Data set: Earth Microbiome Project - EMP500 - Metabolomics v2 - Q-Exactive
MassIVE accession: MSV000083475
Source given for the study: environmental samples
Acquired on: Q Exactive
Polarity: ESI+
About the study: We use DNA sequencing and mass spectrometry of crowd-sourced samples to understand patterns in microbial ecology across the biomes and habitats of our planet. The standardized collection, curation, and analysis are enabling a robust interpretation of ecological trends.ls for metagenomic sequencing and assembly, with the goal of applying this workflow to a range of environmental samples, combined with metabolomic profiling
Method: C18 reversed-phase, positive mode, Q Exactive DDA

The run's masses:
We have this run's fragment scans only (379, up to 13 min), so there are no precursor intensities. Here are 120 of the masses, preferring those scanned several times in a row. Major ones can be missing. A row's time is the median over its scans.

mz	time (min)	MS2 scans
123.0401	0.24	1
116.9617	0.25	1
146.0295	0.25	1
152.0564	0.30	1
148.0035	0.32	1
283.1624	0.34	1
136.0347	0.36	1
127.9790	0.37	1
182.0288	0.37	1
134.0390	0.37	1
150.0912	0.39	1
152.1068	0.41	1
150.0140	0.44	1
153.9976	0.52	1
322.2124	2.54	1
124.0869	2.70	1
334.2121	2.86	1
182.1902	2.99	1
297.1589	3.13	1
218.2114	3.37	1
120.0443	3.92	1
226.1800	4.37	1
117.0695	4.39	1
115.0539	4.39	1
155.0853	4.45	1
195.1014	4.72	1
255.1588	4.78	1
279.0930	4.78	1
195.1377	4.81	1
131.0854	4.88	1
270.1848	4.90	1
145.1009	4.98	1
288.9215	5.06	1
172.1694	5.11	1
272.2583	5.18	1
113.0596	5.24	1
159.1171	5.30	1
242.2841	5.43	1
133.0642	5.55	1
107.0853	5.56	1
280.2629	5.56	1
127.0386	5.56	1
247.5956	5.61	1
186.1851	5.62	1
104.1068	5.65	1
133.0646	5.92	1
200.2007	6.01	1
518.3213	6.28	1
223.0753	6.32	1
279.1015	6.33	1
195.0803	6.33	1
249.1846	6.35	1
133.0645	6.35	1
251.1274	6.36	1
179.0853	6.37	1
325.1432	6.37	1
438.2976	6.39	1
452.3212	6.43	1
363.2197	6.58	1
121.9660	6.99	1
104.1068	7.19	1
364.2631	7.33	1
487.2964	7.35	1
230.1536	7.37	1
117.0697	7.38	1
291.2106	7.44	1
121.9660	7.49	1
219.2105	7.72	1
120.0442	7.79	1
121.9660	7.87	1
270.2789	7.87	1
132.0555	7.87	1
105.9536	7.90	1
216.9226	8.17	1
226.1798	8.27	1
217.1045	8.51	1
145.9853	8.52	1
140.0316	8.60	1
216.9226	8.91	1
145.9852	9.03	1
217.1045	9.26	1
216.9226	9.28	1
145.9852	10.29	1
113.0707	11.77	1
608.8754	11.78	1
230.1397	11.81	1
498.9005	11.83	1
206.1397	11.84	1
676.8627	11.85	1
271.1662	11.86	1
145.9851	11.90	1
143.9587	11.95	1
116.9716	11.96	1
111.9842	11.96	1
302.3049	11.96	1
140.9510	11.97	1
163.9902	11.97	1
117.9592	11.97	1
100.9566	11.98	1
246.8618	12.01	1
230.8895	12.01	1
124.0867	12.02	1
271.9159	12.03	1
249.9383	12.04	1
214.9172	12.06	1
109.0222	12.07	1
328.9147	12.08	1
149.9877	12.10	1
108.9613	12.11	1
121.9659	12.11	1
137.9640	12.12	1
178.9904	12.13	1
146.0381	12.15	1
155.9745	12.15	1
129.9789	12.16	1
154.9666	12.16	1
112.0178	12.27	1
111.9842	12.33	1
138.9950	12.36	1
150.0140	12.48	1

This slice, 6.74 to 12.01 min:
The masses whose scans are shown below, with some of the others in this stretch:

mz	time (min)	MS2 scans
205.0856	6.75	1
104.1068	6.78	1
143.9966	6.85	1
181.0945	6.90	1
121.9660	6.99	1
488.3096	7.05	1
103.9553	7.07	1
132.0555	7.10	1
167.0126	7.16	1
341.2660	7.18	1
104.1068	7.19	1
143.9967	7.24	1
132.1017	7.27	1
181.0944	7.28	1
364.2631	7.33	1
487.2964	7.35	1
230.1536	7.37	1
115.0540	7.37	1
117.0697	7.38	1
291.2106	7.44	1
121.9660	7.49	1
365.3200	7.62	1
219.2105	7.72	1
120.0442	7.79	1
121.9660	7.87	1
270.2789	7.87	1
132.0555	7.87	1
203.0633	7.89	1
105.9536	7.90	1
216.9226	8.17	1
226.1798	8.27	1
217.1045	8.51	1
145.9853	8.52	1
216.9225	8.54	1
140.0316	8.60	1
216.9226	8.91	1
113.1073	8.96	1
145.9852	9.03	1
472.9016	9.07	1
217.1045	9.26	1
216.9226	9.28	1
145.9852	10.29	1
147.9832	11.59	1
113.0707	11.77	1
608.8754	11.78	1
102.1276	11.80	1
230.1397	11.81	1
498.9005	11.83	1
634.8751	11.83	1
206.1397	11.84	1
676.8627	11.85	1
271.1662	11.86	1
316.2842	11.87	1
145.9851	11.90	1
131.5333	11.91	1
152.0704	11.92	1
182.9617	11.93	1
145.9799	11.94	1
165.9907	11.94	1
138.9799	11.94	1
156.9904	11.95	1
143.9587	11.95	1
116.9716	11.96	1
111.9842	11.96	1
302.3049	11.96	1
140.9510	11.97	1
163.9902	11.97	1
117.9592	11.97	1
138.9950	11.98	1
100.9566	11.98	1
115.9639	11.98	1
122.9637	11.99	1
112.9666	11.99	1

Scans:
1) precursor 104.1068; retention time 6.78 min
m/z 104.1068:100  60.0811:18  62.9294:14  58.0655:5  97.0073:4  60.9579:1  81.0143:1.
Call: [M]+ of C5H14NO; probably Choline, C[N+](C)(C)CCO or a near isomer.
Possible structures for C5H14NO [M]+ (probability):
Choline, C[N+](C)(C)CCO 0.44
none of these 0.56
Peak formulas, by exact mass:
m/z 58.0655 C3H8N+ loss of C2H6O
m/z 60.0811 C3H10N+ loss of C2H4O
m/z 104.1068 C5H14NO+ precursor

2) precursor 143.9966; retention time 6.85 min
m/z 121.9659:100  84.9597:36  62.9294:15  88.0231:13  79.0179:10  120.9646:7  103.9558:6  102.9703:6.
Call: Likely inorganic or metal-containing ion. A better scan would help confirm this.

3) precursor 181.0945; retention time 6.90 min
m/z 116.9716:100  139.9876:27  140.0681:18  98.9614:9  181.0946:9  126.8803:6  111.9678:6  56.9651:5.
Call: Best ion formula, uncertain: C7H14N2NaO2+. Much of the strong signal is not assigned to this ion.

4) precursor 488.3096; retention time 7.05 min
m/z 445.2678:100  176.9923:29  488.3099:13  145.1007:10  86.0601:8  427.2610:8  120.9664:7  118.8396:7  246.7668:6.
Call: Probably LPE O-18:1, C23H48NO6P, as [M+Na]+.
Peak formulas, by exact mass:
m/z 86.0601 C4H8NO+
m/z 145.1007 C11H13+
m/z 176.9923 C3H7NaO5P+
m/z 445.2678 C21H43NaO6P+ loss of C2H5N
m/z 488.3099 C23H48NNaO6P+ precursor

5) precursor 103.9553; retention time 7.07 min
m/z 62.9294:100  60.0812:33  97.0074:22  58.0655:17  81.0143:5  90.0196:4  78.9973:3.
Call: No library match. Formula: undetermined.

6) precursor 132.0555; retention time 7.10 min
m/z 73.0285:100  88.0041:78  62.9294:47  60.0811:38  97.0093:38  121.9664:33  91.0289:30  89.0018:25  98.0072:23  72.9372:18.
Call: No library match. Formula: undetermined. Small ions: 91.0289 C5H3N2+.

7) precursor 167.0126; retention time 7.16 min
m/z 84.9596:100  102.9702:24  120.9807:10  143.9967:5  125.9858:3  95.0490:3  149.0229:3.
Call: Likely inorganic or metal-containing ion.

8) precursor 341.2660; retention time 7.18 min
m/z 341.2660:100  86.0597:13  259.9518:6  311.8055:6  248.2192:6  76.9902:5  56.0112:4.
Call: The ion is C18H38NaO4+. This ion alone may not settle the call.

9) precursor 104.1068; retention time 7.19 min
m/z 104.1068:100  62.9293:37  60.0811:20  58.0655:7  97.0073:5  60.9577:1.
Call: The ion is C5H14NO+. A better scan would help confirm this.

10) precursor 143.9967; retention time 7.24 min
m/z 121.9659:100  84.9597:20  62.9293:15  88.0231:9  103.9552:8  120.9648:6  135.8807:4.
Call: Likely inorganic or metal-containing ion.

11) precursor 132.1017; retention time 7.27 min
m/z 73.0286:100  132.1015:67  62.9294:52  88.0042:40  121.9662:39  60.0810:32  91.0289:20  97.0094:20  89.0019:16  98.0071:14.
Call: C6H14NO2+; most likely C6H14NO2 as [M]+. No structure assigned. Much of the strong signal is not assigned to this ion.

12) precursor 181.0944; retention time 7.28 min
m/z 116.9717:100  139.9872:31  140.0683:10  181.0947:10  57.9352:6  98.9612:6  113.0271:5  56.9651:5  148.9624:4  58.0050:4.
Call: Best ion formula, uncertain: C7H14N2NaO2+. Much of the strong signal is not assigned to this ion.

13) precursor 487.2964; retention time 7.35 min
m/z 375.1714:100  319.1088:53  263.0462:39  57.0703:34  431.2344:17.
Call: [M+H]+ of C29H43O4P; best candidate, uncertain: CC(C)(C)c1cc2c(c(C(C)(C)C)c1)OP(=O)(O)Oc1c(cc(C(C)(C)C)cc1C(C)(C)C)C2.
Possible structures for C29H43O4P [M+H]+ (probability):
CC(C)(C)c1cc2c(c(C(C)(C)C)c1)OP(=O)(O)Oc1c(cc(C(C)(C)C)cc1C(C)(C)C)C2 0.54
CC(C)(C)c1ccc2c(C(C)(C)C)c1Cc1c(C(C)(C)C)ccc(c1C(C)(C)C)OP(=O)(O)O2 0.04
COP1(=O)Oc2c(cc(C(C)(C)C)cc2C(C)(C)C)-c2cc(C(C)(C)C)cc(C(C)(C)C)c2O1 0.04
CC(C)(C)c1cc2c(c(C(C)(C)C)c1)Cc1c(cc(C(C)(C)C)cc1C(C)(C)C)OP(=O)(O)O2 0.04
none of these 0.34
Peak formulas, by exact mass:
m/z 57.0703 C4H9+
m/z 263.0462 C13H12O4P+
m/z 319.1088 C17H20O4P+ loss of C12H24
m/z 375.1714 C21H28O4P+ loss of C8H16
m/z 431.2344 C25H36O4P+ loss of C4H8

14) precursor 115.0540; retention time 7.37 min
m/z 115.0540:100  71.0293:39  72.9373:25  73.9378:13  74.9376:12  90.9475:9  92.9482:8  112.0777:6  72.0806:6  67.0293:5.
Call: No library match. Formula: undetermined.

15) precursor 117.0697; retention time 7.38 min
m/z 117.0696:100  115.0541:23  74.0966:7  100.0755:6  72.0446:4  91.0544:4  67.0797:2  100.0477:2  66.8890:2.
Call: The ion is C9H9+.

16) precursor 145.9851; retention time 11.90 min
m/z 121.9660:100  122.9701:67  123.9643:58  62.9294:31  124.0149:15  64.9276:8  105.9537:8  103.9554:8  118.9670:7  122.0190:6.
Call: Likely inorganic or metal-containing ion.

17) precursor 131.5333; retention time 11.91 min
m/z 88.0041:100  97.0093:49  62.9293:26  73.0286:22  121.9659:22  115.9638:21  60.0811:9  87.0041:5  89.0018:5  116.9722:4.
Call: Likely inorganic or metal-containing ion. A better scan would help confirm this.

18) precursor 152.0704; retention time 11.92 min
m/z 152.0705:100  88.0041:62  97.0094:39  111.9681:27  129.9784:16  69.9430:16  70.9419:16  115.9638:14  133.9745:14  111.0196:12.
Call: Best ion formula, uncertain: C8H10NO2+. This spectrum alone may not be enough to confirm it. Much of the strong signal is not assigned to this ion.

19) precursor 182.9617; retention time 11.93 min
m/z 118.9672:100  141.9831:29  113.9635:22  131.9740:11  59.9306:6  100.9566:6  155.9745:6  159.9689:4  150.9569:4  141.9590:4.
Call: Likely inorganic or metal-containing ion.

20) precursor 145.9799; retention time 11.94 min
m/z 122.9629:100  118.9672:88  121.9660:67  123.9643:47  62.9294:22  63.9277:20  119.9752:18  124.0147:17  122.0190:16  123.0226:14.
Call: Likely inorganic or metal-containing ion.

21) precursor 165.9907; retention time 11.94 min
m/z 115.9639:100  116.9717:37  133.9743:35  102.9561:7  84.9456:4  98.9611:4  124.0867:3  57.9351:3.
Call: Likely inorganic or metal-containing ion.

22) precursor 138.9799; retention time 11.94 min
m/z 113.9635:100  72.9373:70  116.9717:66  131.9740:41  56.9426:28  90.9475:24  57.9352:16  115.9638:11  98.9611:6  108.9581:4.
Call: Likely inorganic or metal-containing ion.

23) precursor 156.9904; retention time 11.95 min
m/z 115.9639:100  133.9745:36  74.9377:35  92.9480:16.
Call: Likely inorganic or metal-containing ion.

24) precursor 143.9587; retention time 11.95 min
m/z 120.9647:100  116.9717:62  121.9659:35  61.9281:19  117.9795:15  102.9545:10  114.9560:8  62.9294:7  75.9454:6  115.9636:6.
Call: Likely inorganic or metal-containing ion.

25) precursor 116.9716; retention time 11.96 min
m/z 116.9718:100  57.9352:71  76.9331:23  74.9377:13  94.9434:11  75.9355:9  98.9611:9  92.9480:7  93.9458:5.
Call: Likely inorganic or metal-containing ion.

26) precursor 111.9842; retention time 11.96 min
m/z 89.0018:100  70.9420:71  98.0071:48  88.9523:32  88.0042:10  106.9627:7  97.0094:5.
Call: Likely inorganic or metal-containing ion. A better scan would help confirm this.

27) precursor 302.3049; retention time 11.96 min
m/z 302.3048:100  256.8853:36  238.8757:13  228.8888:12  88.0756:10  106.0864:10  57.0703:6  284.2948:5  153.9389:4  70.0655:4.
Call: The ion is C18H40NO2+.

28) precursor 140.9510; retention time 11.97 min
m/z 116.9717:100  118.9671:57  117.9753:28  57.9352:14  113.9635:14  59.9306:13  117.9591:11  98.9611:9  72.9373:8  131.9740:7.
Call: Likely inorganic or metal-containing ion.

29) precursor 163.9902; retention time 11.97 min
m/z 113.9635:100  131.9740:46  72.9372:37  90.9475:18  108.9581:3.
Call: Likely inorganic or metal-containing ion.

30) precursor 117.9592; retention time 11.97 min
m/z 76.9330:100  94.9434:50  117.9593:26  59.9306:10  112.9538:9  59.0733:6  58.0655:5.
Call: Likely inorganic or metal-containing ion.

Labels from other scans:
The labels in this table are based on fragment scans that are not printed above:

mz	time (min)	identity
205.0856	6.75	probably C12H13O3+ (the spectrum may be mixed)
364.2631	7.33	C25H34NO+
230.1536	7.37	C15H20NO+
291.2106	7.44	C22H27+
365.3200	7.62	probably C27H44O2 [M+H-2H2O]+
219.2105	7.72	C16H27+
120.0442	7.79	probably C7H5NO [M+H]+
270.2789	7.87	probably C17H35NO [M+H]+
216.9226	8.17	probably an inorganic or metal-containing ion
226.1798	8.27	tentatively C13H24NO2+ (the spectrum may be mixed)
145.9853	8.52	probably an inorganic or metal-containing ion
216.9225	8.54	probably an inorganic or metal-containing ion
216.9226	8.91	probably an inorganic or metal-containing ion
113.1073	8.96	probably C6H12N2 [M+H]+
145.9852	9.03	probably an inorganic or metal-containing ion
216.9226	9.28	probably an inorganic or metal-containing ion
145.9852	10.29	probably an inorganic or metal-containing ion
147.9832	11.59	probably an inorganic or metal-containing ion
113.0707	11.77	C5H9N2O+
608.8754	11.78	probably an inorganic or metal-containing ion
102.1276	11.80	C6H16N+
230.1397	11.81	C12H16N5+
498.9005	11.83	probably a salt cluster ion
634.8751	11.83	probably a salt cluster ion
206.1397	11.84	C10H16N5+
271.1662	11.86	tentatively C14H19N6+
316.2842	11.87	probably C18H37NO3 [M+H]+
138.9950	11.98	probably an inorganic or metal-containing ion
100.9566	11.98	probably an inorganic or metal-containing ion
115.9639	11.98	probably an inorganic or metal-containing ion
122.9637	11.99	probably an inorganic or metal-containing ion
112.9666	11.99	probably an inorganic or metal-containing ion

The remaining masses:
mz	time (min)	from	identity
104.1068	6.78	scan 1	likely Choline or an isomer, C5H14NO [M]+
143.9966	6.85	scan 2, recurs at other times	probably an inorganic or metal-containing ion (perhaps background, or a peak's tail)
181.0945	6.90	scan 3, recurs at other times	tentatively C7H14N2NaO2+ (the spectrum may be mixed) (perhaps background, or a peak's tail)
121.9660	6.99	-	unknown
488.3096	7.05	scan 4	likely LPE O-18:1, C23H48NO6P [M+Na]+
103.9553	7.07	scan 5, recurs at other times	unknown (perhaps background, or a peak's tail)
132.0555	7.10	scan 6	unknown
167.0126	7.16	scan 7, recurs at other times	probably an inorganic or metal-containing ion (perhaps background, or a peak's tail)
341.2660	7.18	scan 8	probably C18H38NaO4+
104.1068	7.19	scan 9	probably C5H14NO+
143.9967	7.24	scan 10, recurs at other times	probably an inorganic or metal-containing ion (perhaps background, or a peak's tail)
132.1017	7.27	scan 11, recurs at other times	probably C6H14NO2 [M]+ (the spectrum may be mixed) (perhaps background, or a peak's tail)
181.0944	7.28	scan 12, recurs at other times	tentatively C7H14N2NaO2+ (the spectrum may be mixed) (perhaps background, or a peak's tail)
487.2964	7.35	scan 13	tentatively CC(C)(C)c1cc2c(c(C(C)(C)C)c1)OP(=O)(O)Oc1c(cc(C(C)(C)C)cc1C(C)(C)C)C2, C29H43O4P [M+H]+, usually a lab contaminant
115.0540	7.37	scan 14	unknown
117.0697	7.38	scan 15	probably C9H9+
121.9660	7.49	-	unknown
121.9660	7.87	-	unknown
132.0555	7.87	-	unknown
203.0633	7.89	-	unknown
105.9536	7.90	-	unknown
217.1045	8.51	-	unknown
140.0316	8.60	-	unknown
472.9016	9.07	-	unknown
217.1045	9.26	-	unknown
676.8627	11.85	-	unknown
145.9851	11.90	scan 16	probably an inorganic or metal-containing ion
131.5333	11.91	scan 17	probably an inorganic or metal-containing ion
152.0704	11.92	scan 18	tentatively C8H10NO2+ (the spectrum may be mixed)
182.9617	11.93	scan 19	probably an inorganic or metal-containing ion
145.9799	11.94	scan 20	probably an inorganic or metal-containing ion
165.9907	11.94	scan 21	probably an inorganic or metal-containing ion
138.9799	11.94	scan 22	probably an inorganic or metal-containing ion
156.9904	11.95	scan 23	probably an inorganic or metal-containing ion
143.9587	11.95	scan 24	probably an inorganic or metal-containing ion
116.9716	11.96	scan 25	probably an inorganic or metal-containing ion
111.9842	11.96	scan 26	probably an inorganic or metal-containing ion
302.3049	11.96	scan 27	probably C18H40NO2+
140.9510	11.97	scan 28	probably an inorganic or metal-containing ion
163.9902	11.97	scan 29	probably an inorganic or metal-containing ion
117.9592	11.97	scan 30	probably an inorganic or metal-containing ion